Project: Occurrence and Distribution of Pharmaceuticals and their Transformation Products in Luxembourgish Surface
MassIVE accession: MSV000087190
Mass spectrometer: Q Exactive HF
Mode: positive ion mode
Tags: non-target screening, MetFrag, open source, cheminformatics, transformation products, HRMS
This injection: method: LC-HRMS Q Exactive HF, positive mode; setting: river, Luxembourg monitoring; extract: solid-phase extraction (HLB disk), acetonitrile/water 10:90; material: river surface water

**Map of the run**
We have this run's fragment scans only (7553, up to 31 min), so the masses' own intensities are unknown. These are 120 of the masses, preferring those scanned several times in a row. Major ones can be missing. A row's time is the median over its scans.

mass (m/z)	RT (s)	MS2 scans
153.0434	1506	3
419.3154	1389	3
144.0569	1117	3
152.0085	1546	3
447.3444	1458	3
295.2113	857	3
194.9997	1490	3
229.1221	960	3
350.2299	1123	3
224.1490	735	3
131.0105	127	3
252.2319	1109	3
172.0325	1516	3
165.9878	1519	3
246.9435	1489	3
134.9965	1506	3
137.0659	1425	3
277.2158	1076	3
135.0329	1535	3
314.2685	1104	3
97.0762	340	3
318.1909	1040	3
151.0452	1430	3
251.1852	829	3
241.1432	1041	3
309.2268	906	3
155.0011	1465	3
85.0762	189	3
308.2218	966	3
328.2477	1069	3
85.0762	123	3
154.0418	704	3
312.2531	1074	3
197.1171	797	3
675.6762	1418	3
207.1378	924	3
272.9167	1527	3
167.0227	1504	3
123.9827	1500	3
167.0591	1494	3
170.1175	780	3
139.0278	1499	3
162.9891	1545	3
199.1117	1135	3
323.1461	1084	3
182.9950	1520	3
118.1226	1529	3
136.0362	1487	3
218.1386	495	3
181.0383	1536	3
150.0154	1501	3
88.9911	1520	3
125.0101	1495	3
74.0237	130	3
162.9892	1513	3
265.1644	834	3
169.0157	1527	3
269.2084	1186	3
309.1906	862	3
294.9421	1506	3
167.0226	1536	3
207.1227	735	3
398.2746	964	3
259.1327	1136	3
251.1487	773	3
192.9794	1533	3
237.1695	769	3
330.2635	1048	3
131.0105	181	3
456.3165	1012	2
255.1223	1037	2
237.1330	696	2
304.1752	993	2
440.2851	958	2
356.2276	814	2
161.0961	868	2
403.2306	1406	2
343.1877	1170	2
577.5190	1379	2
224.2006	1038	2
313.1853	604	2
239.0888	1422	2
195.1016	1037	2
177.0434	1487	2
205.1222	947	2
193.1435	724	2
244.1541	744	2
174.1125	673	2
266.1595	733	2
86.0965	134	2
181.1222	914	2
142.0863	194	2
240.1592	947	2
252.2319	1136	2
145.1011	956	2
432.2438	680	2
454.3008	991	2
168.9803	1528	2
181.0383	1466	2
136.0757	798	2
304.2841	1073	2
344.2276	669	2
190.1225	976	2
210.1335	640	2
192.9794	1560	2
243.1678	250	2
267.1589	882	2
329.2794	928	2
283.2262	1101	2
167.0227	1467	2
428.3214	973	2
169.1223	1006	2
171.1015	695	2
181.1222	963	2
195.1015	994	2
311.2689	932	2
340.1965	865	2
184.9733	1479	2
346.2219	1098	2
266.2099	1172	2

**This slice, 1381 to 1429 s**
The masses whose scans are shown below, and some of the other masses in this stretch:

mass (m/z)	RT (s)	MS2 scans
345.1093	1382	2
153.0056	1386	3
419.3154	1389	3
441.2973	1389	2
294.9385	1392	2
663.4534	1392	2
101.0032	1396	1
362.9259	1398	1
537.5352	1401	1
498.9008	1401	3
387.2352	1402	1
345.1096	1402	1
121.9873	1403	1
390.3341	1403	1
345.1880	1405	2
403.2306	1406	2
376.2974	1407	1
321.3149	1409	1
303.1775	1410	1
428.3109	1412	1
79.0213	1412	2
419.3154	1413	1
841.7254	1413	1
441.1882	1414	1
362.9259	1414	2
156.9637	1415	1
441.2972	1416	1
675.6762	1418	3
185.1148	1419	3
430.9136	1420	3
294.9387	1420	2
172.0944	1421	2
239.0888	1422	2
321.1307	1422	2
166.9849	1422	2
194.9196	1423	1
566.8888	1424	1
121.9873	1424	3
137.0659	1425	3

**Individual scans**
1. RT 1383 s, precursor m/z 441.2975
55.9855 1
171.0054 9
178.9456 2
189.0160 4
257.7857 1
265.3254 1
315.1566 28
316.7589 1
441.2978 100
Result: [M+Na]+ of C26H42O4; a weak lead is Diisononyl phthalate, CC(C)CCCCCCOC(=O)c1ccccc1C(=O)OCCCCCCC(C)C or something close to it. Class: Benzene and substituted derivatives.
Peak formulas, by exact mass: 441.2978 precursor | 315.1566 C17H24NaO4+ | 189.0160 C8H6NaO4+

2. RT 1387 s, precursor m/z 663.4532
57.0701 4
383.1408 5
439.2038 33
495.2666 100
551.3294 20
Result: Putatively Tris(2,4-di-tert-butylphenyl)phosphate (C42H63O4P, [M+H]+): C(C)(C)(C)c1cc(C(C)(C)C)ccc1OP(=O)(Oc1ccc(C(C)(C)C)cc1C(C)(C)C)Oc1ccc(C(C)(C)C)cc1C(C)(C)C Stereochemistry is not determined.
Peak formulas, by exact mass: 551.3294 C34H48O4P+ | 495.2666 C30H40O4P+ | 439.2038 C26H32O4P+ | 383.1408 C22H24O4P+

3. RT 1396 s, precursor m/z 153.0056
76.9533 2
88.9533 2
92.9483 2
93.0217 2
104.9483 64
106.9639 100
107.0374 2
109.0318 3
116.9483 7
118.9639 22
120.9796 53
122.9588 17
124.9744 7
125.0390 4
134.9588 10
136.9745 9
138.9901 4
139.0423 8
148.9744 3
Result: Likely inorganic or metal-containing ion.

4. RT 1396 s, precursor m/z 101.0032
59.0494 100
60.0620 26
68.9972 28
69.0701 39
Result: Composition C2H6NaOS+; not identified further. Another ion of the same compound would help confirm this.

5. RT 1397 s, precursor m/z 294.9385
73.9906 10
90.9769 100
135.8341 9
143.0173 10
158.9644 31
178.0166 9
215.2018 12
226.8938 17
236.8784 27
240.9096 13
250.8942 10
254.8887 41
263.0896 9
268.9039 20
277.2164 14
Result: Likely salt cluster ion.

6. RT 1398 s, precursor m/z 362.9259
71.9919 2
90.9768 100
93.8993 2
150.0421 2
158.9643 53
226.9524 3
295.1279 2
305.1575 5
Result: Likely salt cluster ion.

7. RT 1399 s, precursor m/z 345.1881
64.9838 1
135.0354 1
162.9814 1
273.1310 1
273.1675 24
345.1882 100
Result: Best ion formula, uncertain: C15H30NaO7+.
Peak formulas, by exact mass: 345.1882 precursor | 273.1675 C12H26NaO5+ loss of C3H4O2 | 273.1310 C11H22NaO6+ loss of C4H8O

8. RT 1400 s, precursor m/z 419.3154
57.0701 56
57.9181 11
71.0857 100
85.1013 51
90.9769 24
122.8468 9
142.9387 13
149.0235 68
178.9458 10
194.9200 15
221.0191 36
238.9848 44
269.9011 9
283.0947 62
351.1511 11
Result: This mass peaks at the same time as that of scan 1, and together they fit one molecule, C26H42O4, as [M+Na]+ there and [M+H]+ here. That would make the ion C26H43O4+.
Peak formulas, by exact mass: 149.0235 C8H5O3+ | 85.1013 C6H13+ | 71.0857 C5H11+ | 57.0701 C4H9+

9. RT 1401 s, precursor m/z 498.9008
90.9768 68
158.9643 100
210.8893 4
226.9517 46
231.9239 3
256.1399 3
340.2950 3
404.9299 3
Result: Likely salt cluster ion.

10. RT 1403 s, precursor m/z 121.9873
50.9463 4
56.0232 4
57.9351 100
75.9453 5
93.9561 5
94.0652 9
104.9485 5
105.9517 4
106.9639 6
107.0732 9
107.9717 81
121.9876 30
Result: Likely inorganic or metal-containing ion.

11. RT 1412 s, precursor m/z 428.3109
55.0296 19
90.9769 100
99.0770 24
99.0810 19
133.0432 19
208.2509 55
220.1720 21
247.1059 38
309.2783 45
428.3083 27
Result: Small ions: 99.0810 C6H11O+, 55.0296 C2H3N2+.

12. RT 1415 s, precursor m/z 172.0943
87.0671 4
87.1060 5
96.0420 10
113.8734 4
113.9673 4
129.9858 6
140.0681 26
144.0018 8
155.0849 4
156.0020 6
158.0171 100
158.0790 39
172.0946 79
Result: Likely magnesium adduct ion: MgC7H16O3+.

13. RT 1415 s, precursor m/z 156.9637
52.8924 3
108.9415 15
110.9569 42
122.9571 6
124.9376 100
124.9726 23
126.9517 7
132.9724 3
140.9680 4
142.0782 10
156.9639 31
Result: Likely inorganic or metal-containing ion.

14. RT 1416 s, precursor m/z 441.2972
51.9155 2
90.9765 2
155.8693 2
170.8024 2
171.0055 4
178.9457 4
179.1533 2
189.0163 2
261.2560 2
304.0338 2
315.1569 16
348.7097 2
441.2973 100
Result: C26H42NaO4+; most likely C26H42O4 as [M+Na]+. No structure assigned. A better scan would help confirm this.
Peak formulas, by exact mass: 441.2973 precursor | 315.1569 C17H24NaO4+ | 189.0163 C8H6NaO4+
Chance of each structure for C26H42O4 [M+Na]+: Diisononyl phthalate, CC(C)CCCCCCOC(=O)c1ccccc1C(=O)OCCCCCCC(C)C 31% | Bis(3,5,5-trimethylhexyl) phthalate, CC(CCOC(=O)c1ccccc1C(=O)OCCC(C)CC(C)(C)C)CC(C)(C)C 7% | CCCCC(CC)CCOC(=O)c1ccccc1C(=O)OCC(C)CCC(C)CC 3% | not listed 59%

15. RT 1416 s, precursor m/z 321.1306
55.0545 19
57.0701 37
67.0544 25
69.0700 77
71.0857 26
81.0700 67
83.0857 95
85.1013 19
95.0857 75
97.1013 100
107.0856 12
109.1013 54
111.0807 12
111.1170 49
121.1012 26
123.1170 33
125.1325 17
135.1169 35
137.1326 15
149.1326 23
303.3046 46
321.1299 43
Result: Tentative formulas, best first: C21H21OS+ 0.76. If C21H21OS+: assigned ions: 135.1169 C10H15+, 123.1170 C9H15+, 121.1012 C9H13+, 111.0807 C7H11O+, 109.1013 C8H13+, 107.0856 C8H11+, 97.1013 C7H13+, 95.0857 C7H11+, 85.1013 C6H13+, 83.0857 C6H11+, 81.0700 C6H9+, 71.0857 C5H11+, 69.0700 C5H9+, 67.0544 C5H7+, 57.0701 C4H9+, 55.0545 C4H7+.

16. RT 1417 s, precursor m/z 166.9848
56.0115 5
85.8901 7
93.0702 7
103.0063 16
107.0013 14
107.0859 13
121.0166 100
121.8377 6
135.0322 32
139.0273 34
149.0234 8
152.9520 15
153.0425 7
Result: Likely inorganic or metal-containing ion. A better scan would help confirm this.

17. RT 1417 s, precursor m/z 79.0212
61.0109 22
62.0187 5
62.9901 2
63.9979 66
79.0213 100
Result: C2H6OS, seen as [M+H]+; assigned to Dimethyl sulfoxide, C[S+](C)[O-].
Peak formulas, by exact mass: 79.0213 precursor | 61.0109 C2H5S+ loss of H2O
Chance of each structure for C2H6OS [M+H]+: Dimethyl sulfoxide, C[S+](C)[O-] 90% | not listed 10%

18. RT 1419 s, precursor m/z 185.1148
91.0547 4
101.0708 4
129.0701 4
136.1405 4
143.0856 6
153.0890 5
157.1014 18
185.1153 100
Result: Best ion formula, uncertain: C8H18NaO3+. A better scan would help confirm this.

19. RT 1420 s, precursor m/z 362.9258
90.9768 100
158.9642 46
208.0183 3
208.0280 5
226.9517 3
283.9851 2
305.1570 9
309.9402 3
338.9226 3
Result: Likely salt cluster ion.

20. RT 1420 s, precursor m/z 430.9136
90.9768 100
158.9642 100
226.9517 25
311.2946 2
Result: Likely salt cluster ion.

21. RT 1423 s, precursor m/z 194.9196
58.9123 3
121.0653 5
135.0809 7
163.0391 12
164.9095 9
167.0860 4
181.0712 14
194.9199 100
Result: Losses from the precursor: CH2O to 164.9095.

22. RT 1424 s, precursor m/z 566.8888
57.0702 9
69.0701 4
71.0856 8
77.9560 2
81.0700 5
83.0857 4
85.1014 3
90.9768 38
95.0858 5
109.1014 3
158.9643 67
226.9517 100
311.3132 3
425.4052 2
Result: Likely salt cluster ion.

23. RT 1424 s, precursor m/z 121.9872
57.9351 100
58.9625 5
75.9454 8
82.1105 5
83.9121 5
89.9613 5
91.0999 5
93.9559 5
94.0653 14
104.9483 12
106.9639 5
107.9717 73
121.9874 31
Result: Likely inorganic or metal-containing ion.

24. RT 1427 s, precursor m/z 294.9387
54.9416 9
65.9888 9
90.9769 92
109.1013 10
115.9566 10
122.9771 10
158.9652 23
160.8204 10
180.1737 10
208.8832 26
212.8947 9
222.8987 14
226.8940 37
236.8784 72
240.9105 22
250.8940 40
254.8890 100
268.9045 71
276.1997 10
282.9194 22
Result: Likely salt cluster ion.

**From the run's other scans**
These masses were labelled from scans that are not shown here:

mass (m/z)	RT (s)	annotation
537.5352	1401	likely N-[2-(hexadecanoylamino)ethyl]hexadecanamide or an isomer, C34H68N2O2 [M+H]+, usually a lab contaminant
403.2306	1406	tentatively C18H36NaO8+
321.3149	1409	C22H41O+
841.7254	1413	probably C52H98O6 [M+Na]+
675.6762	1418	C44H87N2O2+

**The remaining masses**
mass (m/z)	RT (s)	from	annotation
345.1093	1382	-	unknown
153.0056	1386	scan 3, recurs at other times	probably an inorganic or metal-containing ion (perhaps background, or a peak's tail)
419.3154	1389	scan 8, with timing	probably [M+H]+ of the molecule that gives 441.2973 (tentatively Diisononyl phthalate or an isomer), usually a lab contaminant
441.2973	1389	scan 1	tentatively Diisononyl phthalate or an isomer, C26H42O4 [M+Na]+, usually a lab contaminant
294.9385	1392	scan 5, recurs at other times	probably a salt cluster ion (perhaps background, or a peak's tail)
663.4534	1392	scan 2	putatively Tris(2,4-di-tert-butylphenyl)phosphate, C42H63O4P [M+H]+, usually a lab contaminant
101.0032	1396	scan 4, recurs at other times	probably C2H6NaOS+ (perhaps background, or a peak's tail)
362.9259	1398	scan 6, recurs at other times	probably a salt cluster ion (perhaps background, or a peak's tail)
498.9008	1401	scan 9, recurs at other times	probably a salt cluster ion (perhaps background, or a peak's tail)
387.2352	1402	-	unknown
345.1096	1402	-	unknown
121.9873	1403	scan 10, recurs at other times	probably an inorganic or metal-containing ion (perhaps background, or a peak's tail)
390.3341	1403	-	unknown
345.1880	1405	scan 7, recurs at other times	tentatively C15H30NaO7+ (perhaps background, or a peak's tail)
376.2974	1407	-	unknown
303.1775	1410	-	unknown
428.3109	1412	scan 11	unknown
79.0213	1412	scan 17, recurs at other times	Dimethyl sulfoxide, C2H6OS [M+H]+, usually a lab contaminant (perhaps background, or a peak's tail)
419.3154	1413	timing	probably [M+H]+ of the molecule that gives 441.2972 (C26H42O4)
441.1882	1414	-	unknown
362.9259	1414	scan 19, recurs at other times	probably a salt cluster ion (perhaps background, or a peak's tail)
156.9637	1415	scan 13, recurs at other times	probably an inorganic or metal-containing ion (perhaps background, or a peak's tail)
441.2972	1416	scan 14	probably C26H42O4 [M+Na]+
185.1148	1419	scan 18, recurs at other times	tentatively C8H18NaO3+ (perhaps background, or a peak's tail)
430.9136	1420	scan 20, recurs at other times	probably a salt cluster ion (perhaps background, or a peak's tail)
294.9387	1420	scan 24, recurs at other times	probably a salt cluster ion (perhaps background, or a peak's tail)
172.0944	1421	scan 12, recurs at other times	probably a magnesium adduct ion (perhaps background, or a peak's tail)
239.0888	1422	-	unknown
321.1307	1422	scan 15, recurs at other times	unknown (perhaps background, or a peak's tail)
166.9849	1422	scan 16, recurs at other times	probably an inorganic or metal-containing ion (perhaps background, or a peak's tail)
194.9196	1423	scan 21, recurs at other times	unknown (perhaps background, or a peak's tail)
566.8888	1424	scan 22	probably a salt cluster ion
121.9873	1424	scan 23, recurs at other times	probably an inorganic or metal-containing ion (perhaps background, or a peak's tail)
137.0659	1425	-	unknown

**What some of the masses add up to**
- At 1389 s, 2 masses probably come from one molecule, tentatively Diisononyl phthalate or an isomer (C26H42O4), usually a lab contaminant: 441.2973 [M+Na]+ and 419.3154 [M+H]+.
- At 1416 s, 2 masses probably come from one molecule, C26H42O4: 441.2972 [M+Na]+ and 419.3154 [M+H]+.